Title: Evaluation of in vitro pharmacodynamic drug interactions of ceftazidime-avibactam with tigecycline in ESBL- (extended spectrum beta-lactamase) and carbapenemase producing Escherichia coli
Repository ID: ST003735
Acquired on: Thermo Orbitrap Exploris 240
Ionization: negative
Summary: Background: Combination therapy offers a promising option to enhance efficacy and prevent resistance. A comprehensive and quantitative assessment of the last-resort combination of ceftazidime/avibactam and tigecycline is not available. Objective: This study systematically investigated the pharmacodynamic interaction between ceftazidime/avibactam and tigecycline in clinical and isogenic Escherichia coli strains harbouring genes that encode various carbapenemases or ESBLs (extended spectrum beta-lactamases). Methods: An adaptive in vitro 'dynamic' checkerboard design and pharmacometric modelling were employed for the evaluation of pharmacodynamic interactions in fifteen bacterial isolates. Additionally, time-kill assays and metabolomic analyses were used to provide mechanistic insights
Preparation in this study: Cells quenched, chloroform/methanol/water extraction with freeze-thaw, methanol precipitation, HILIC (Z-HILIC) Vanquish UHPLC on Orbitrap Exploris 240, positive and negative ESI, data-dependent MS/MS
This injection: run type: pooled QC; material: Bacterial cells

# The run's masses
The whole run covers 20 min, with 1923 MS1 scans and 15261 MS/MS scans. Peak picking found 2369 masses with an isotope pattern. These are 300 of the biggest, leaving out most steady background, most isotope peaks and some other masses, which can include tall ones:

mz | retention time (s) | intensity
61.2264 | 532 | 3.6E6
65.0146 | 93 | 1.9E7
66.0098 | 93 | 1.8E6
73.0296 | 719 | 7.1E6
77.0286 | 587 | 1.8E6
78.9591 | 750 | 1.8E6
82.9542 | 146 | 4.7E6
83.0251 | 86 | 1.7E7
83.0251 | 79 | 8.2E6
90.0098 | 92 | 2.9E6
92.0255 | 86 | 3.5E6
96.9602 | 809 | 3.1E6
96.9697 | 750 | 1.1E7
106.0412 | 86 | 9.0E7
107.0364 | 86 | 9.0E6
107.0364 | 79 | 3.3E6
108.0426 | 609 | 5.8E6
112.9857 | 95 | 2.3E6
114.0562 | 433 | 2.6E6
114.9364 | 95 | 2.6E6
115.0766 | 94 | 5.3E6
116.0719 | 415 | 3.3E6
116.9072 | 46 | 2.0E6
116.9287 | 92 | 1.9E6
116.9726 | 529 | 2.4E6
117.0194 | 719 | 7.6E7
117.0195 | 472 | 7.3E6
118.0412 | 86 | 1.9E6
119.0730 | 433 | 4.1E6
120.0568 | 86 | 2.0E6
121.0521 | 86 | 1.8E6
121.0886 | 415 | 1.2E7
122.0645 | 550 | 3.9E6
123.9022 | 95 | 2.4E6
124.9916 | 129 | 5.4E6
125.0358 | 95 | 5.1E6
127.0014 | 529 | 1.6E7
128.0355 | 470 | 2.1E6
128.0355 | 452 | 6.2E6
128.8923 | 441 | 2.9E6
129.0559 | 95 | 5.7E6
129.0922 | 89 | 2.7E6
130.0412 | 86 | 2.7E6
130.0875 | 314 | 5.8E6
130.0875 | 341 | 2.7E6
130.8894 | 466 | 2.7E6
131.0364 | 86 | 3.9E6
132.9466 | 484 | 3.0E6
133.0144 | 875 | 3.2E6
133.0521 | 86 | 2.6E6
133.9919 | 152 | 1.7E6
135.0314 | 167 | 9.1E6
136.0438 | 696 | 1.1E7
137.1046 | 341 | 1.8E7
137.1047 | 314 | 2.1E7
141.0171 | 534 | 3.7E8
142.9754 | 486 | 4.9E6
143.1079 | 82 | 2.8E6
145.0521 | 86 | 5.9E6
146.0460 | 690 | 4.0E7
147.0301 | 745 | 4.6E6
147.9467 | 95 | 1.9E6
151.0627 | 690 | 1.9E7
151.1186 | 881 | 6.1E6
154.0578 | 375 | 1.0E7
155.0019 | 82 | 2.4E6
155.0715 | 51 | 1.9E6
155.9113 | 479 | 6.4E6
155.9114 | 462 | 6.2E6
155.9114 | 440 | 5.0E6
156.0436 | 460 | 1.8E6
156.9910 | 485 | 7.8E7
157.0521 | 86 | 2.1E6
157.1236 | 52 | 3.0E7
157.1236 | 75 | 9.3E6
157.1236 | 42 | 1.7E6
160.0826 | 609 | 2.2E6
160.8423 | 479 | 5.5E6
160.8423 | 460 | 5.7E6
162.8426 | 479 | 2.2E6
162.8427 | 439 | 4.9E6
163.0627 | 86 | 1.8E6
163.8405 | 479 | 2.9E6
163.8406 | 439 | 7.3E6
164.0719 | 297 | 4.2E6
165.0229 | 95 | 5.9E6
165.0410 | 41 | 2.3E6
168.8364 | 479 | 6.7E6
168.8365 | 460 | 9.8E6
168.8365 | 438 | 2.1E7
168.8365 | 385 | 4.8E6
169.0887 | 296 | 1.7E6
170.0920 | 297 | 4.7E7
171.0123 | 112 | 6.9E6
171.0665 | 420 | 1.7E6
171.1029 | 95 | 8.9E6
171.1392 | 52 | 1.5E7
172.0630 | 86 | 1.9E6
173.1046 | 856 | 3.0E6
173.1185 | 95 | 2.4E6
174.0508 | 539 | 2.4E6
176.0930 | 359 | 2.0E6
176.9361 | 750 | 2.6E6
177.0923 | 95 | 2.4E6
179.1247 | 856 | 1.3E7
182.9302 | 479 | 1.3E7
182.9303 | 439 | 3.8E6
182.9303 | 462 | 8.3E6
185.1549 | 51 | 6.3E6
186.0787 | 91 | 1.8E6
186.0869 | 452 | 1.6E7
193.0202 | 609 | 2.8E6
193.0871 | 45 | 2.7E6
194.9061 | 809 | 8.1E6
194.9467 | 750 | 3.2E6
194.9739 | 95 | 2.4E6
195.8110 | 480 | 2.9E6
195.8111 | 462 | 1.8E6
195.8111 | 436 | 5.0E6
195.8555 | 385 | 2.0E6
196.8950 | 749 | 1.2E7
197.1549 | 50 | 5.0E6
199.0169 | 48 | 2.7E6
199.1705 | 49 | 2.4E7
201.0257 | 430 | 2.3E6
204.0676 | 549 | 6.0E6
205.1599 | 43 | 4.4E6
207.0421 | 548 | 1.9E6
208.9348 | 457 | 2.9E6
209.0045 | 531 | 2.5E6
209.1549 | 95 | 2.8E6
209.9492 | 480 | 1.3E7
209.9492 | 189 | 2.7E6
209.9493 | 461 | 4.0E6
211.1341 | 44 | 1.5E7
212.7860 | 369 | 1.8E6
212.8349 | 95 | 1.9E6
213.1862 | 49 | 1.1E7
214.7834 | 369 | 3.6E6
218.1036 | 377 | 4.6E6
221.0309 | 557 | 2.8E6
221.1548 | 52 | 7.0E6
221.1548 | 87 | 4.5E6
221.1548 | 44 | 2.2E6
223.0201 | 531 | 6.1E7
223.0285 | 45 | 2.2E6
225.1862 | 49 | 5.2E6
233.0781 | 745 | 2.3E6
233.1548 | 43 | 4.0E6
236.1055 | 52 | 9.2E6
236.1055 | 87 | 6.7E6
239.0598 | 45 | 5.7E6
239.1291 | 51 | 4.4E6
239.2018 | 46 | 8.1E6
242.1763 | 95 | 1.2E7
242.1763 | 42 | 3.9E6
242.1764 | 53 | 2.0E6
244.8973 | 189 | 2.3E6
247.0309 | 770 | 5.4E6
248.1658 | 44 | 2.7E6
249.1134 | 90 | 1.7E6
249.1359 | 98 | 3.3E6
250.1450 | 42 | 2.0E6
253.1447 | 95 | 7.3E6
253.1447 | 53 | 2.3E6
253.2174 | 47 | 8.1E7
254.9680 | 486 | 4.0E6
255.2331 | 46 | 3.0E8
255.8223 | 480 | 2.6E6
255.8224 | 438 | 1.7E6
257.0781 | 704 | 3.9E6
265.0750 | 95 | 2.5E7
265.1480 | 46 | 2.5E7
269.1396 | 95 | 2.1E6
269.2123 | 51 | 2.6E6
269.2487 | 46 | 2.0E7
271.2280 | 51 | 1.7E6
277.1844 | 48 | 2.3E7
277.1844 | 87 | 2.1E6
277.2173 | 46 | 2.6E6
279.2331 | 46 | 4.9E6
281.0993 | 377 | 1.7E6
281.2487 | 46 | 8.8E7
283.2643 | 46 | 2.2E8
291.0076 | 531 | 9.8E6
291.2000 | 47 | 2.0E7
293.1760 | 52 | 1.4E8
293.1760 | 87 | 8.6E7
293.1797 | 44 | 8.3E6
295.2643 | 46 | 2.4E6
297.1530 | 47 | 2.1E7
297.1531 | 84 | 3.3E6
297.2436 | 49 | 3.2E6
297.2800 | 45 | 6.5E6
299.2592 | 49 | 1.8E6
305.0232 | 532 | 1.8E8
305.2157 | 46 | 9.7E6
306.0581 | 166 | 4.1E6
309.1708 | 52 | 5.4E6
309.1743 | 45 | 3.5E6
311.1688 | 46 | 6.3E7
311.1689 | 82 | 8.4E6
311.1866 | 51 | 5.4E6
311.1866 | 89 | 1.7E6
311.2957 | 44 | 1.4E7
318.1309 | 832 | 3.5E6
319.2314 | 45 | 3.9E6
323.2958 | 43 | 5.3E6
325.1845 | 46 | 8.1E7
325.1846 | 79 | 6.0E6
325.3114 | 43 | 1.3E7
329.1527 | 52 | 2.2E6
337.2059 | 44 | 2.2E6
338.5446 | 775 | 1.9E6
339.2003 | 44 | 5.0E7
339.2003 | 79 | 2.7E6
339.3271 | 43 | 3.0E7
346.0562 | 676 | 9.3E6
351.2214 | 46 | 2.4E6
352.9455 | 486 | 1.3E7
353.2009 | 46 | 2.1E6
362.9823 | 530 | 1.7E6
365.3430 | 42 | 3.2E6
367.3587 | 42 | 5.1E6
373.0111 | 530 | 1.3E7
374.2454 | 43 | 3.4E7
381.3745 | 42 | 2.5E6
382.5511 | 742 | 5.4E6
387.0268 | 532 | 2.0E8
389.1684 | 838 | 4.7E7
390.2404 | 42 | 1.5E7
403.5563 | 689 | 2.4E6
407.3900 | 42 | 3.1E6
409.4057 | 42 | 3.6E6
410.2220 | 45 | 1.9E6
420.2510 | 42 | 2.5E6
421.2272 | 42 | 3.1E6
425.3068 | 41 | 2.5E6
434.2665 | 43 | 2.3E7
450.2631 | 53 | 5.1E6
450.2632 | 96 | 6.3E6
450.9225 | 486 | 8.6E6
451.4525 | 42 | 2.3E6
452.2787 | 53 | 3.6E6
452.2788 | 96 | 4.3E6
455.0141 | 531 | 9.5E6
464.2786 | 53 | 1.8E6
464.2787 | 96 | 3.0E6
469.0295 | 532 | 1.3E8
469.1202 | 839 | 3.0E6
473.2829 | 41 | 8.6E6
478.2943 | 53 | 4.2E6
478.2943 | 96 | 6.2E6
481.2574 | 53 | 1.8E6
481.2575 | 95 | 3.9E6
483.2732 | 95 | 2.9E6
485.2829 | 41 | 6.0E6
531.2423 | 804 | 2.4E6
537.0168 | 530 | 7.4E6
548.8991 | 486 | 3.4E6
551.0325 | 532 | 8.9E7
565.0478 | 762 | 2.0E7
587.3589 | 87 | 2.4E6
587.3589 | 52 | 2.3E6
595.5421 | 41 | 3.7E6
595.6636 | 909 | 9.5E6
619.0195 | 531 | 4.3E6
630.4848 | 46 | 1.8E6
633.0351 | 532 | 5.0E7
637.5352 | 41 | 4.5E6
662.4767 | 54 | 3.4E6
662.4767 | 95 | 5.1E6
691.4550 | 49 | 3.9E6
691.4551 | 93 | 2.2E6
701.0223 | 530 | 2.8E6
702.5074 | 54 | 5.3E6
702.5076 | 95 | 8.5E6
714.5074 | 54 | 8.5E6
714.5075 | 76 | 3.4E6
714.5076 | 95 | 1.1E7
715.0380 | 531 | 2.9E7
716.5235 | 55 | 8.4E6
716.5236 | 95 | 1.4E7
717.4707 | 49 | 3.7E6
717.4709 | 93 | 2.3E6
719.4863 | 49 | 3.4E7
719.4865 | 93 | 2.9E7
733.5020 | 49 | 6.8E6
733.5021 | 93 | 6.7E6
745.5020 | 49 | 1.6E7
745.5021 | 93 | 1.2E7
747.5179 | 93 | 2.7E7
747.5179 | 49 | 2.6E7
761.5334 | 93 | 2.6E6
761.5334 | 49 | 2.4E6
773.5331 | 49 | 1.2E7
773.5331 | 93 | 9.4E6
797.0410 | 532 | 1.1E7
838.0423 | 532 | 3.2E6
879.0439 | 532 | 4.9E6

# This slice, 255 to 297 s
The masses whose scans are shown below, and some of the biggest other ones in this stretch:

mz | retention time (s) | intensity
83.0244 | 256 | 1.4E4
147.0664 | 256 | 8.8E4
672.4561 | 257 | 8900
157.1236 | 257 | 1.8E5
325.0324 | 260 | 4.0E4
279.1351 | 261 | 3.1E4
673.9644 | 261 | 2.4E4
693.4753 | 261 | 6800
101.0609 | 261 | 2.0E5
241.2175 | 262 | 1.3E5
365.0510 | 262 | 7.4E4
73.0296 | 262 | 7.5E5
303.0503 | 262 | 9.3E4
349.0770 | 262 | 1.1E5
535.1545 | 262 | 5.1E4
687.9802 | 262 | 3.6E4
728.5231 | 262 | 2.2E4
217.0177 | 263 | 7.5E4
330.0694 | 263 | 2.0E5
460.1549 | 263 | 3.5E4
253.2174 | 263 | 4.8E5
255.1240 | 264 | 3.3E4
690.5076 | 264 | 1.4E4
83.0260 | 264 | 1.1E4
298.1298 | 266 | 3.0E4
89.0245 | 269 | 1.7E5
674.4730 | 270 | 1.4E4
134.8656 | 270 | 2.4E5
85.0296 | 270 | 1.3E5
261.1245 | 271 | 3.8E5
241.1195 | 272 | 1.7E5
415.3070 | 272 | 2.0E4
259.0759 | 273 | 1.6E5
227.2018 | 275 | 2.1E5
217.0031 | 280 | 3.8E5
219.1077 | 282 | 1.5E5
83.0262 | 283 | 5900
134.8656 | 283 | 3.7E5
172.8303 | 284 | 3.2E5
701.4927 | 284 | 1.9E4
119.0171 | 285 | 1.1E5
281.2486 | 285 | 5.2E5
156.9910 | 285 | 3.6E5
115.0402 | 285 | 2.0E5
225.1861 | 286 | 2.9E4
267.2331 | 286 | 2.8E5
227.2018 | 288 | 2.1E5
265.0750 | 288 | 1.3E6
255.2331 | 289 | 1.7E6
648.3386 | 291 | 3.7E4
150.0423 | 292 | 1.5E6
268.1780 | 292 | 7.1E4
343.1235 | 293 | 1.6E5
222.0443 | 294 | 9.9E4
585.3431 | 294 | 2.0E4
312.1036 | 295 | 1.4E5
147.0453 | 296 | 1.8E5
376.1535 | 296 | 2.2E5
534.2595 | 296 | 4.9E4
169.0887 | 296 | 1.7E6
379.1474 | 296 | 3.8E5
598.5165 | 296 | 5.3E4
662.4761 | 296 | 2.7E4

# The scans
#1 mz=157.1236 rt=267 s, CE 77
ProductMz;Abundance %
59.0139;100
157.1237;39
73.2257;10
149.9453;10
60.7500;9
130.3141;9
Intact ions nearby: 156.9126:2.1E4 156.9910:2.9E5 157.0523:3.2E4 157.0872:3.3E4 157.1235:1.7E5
Ion C9H17O2-, likely [M-H]- of C9H18O2; structure open. This scan alone may not settle the call. Estimated probability 0.80. The spectrum may be mixed.
Peak formulas, by exact mass:
- 157.1237 C9H17O2- precursor
- 59.0139 C2H3O2- (loss of C7H14)
Chance of each structure for C9H18O2 [M-H]-:
- Heptyl acetate, CCCCCCCOC(C)=O: 0.26
- none of these: 0.74

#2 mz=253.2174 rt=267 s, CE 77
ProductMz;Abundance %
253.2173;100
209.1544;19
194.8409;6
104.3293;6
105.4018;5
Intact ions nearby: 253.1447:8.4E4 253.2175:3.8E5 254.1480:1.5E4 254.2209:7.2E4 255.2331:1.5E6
Ion C16H29O2-, likely [M-H]- of C16H30O2; structure open. This scan alone may not settle the call. Estimated probability 0.73.
Peak formulas, by exact mass:
- 253.2173 C16H29O2- precursor
- 209.1544 C13H21O2- (loss of C3H8)

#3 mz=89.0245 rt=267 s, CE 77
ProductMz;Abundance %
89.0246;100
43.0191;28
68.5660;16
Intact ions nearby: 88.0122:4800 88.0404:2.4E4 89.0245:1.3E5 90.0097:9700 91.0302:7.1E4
Composition C3H5O3-; not identified further. This scan alone may not settle the call. Estimated probability 0.98.
Peak formulas, by exact mass:
- 89.0246 C3H5O3- precursor
- 43.0191 C2H3O- (loss of CH2O2)

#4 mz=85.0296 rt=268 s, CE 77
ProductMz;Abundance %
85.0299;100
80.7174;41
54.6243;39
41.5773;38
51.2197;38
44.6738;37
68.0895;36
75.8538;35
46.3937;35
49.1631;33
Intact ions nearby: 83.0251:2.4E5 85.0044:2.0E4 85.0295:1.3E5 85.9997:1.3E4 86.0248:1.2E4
Composition C4H5O2-; not identified further. This scan alone may not settle the call. Much of the strong signal is not assigned to this ion.

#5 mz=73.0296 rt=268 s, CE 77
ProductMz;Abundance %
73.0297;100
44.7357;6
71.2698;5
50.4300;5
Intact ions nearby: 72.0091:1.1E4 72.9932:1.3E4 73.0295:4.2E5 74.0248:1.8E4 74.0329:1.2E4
Composition C3H5O2-; not identified further. This scan alone may not settle the call.

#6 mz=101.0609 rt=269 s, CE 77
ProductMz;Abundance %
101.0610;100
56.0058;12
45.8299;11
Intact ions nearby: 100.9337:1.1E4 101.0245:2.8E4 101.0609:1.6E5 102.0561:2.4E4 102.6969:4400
Ion formula probably C5H9O2-. This scan alone may not settle the call.

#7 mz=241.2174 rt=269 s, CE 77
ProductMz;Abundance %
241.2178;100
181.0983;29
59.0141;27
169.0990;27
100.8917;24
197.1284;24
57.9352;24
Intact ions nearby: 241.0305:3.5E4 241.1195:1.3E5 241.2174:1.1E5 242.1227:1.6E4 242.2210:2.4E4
Ion C15H29O2-, likely [M-H]- of C15H30O2; structure open. Much of the strong signal is not assigned to this ion. The spectrum may be mixed.

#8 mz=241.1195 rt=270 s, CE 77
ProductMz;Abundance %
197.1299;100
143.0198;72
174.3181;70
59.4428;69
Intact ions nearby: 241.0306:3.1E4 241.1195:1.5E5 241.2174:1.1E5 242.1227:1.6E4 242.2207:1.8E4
Composition C11H17N2O4-; not identified further. This scan alone may not settle the call. The spectrum may be mixed.

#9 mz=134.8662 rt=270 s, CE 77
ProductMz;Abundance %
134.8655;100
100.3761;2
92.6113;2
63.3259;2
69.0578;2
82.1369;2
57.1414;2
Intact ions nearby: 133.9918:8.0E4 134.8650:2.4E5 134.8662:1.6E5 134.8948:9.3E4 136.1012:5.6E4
Reads as inorganic or metal-containing ion. This scan alone may not settle the call. Estimated probability 0.78. The spectrum may be mixed.

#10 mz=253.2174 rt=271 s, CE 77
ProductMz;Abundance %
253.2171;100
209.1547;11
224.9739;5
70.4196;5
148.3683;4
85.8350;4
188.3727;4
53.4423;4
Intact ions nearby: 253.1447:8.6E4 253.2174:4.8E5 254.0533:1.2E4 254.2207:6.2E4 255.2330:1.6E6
Composition C16H29O2-; not identified further. This scan alone may not settle the call.

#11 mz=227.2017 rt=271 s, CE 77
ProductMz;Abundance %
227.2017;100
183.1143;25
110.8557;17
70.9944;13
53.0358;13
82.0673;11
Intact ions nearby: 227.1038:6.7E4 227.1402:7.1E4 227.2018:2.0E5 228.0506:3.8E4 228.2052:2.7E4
Composition C14H27O2-; not identified further.

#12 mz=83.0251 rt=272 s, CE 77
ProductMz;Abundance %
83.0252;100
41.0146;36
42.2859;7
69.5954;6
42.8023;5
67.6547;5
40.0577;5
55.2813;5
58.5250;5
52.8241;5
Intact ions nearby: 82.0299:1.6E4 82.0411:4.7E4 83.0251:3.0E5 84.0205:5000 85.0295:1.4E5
Composition C3H3N2O-; not identified further. This scan alone may not settle the call.

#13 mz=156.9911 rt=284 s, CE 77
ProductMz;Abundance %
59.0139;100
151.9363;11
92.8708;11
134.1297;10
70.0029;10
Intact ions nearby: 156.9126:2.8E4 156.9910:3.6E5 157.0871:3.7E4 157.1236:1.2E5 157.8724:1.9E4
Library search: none. No formula scored well. Mass differences fit H3PO4 to 59.0139.

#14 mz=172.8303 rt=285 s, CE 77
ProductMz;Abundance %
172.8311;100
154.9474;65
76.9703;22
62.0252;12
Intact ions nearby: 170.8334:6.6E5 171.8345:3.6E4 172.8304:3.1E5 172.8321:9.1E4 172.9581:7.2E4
Reads as inorganic or metal-containing ion. This scan alone may not settle the call. Estimated probability 0.78.

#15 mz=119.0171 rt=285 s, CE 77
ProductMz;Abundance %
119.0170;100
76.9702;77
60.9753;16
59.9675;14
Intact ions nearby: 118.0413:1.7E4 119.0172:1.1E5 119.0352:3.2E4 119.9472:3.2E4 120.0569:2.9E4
Ion formula probably C4H7O2S-. Estimated probability 0.51.
Peak formulas, by exact mass:
- 119.0170 C4H7O2S- precursor
- 76.9702 CHO2S- (loss of C3H6)
- 60.9753 CHOS- (loss of C3H6O)

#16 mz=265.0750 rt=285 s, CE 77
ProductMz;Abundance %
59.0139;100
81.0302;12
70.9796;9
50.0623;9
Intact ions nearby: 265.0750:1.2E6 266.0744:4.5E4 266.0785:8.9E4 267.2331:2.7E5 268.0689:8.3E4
Ion C10H17O6S-, likely [M-H]- of C10H18O6S; structure open. This scan alone may not settle the call. Estimated probability 0.72.
Peak formulas, by exact mass:
- 59.0139 C2H3O2-

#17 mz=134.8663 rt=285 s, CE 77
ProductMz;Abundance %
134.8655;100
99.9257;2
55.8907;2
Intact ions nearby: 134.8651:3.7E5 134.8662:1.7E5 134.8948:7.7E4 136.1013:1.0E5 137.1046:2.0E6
Reads as inorganic or metal-containing ion. This scan alone may not settle the call. Estimated probability 0.78.

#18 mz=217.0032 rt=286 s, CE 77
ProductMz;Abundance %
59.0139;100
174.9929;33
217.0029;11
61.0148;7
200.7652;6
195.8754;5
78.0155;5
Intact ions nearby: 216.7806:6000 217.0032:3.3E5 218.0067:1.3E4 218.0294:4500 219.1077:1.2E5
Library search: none. Tentative formulas, best first: C4H11O6P2- 0.23. Mass differences fit C2H2O to 174.9929.

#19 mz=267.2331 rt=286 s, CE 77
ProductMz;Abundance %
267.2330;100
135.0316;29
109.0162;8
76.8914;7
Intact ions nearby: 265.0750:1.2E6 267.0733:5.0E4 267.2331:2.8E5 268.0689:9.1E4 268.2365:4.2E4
Ion formula probably C17H31O2-.

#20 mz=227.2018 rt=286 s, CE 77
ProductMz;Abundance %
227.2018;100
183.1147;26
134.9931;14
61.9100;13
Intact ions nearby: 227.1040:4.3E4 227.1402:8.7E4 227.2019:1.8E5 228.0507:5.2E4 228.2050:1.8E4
Composition C14H27O2-; not identified further.

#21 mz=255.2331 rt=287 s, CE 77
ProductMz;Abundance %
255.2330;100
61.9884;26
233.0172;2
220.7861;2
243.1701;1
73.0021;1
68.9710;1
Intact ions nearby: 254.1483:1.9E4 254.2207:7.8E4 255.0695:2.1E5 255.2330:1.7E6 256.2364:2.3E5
Ion formula probably C16H31O2-.

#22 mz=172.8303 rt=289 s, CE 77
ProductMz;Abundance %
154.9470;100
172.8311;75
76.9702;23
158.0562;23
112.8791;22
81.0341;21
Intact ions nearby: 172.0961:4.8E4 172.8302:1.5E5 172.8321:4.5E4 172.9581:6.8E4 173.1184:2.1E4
Reads as inorganic or metal-containing ion. Estimated probability 0.65. The spectrum may be mixed.

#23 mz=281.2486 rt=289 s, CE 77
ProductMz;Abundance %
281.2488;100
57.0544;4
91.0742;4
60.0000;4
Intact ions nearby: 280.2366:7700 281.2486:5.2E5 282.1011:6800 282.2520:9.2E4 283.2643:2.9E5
Ion formula probably C18H33O2-.

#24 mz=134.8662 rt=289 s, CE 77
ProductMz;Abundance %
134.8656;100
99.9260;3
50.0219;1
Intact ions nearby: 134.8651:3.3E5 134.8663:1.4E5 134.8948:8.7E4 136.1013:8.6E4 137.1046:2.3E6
Reads as inorganic or metal-containing ion. This scan alone may not settle the call. Estimated probability 0.78.

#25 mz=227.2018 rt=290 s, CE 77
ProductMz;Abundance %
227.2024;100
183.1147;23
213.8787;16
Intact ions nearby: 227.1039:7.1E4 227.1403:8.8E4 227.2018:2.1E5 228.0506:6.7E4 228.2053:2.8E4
Composition C14H27O2-; not identified further. This scan alone may not settle the call.

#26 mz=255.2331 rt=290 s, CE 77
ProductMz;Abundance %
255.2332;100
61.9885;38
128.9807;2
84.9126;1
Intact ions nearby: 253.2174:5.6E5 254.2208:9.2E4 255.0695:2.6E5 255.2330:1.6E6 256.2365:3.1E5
Ion formula probably C16H31O2-.

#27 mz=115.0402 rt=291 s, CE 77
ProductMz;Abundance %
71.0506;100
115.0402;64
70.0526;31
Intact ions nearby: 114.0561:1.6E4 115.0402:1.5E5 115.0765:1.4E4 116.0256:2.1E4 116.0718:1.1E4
Ion C5H7O3-, likely [M-H]- of C5H8O3; structure open. This scan alone may not settle the call. Estimated probability 0.90.
Peak formulas, by exact mass:
- 115.0402 C5H7O3- precursor
- 71.0506 C4H7O- (loss of CO2)
Chance of each structure for C5H8O3 [M-H]-:
- alpha-Ketoisovaleric acid, CC(C)C(=O)C(=O)O: 0.27
- 4-hydroxypent-2-enoic acid, CC(O)C=CC(=O)O: 0.06
- 3-hydroxypent-2-enoic acid, CCC(O)=CC(=O)O: 0.05
- none of these: 0.62

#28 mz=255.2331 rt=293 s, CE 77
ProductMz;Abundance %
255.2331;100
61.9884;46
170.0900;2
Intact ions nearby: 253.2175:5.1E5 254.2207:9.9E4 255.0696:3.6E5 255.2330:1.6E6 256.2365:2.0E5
Composition C16H31O2-; not identified further. This scan alone may not settle the call.

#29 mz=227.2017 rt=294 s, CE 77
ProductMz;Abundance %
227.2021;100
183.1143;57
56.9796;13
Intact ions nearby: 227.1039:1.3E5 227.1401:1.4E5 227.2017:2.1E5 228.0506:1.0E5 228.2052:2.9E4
Composition C14H27O2-; not identified further. This scan alone may not settle the call. The spectrum may be mixed.

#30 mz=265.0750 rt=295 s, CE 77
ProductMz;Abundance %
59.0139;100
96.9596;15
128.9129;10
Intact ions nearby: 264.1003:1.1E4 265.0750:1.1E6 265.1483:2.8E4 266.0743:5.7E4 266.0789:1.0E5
Ion formula probably C10H17O6S-. Estimated probability 0.83.
Peak formulas, by exact mass:
- 96.9596 HO4S-
- 59.0139 C2H3O2-

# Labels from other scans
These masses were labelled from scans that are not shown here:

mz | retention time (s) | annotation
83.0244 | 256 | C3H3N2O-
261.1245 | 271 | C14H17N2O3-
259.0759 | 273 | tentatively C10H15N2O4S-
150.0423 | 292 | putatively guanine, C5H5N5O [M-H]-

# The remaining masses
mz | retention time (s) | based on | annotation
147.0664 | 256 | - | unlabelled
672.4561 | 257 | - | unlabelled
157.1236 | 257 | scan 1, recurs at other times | probably C9H18O2 [M-H]- (the spectrum may be mixed) (perhaps background, or a peak's tail)
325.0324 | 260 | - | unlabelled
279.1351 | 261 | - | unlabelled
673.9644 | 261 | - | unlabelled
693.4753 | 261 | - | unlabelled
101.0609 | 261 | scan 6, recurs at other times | tentatively C5H9O2- (perhaps background, or a peak's tail)
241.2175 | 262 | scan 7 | probably C15H30O2 [M-H]- (the spectrum may be mixed)
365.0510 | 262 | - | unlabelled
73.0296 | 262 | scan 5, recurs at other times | probably C3H5O2- (perhaps background, or a peak's tail)
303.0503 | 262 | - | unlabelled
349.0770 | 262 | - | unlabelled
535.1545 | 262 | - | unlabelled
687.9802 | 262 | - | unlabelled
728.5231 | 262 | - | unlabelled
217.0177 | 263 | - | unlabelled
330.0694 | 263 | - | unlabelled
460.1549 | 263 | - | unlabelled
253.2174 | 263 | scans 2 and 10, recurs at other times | probably C16H30O2 [M-H]- (perhaps background, or a peak's tail)
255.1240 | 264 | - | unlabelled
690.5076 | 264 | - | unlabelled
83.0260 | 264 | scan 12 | probably C3H3N2O-
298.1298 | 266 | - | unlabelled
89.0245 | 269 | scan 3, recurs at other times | probably C3H5O3- (perhaps background, or a peak's tail)
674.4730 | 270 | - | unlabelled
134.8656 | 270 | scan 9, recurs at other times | probably an inorganic or metal-containing ion (perhaps background, or a peak's tail)
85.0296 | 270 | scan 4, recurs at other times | probably C4H5O2- (the spectrum may be mixed) (perhaps background, or a peak's tail)
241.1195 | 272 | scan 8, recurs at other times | probably C11H17N2O4- (the spectrum may be mixed) (perhaps background, or a peak's tail)
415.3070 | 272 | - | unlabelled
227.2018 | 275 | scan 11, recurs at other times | probably C14H27O2- (perhaps background, or a peak's tail)
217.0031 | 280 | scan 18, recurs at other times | unlabelled (perhaps background, or a peak's tail)
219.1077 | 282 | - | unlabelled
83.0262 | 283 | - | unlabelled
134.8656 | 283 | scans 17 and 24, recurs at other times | probably an inorganic or metal-containing ion (perhaps background, or a peak's tail)
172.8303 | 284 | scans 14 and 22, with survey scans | probably an isotope peak of 170.8334
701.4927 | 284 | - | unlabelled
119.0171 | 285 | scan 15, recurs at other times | tentatively C4H7O2S- (perhaps background, or a peak's tail)
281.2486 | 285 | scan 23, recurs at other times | tentatively C18H33O2- (perhaps background, or a peak's tail)
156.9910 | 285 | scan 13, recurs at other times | unlabelled (perhaps background, or a peak's tail)
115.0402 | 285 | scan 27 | probably C5H8O3 [M-H]-
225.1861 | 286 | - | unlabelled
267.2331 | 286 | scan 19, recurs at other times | tentatively C17H31O2- (perhaps background, or a peak's tail)
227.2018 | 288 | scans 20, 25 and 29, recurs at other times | probably C14H27O2- (perhaps background, or a peak's tail)
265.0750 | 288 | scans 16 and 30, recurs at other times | probably C10H18O6S [M-H]- (perhaps background, or a peak's tail)
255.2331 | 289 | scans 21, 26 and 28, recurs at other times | tentatively C16H31O2- (perhaps background, or a peak's tail)
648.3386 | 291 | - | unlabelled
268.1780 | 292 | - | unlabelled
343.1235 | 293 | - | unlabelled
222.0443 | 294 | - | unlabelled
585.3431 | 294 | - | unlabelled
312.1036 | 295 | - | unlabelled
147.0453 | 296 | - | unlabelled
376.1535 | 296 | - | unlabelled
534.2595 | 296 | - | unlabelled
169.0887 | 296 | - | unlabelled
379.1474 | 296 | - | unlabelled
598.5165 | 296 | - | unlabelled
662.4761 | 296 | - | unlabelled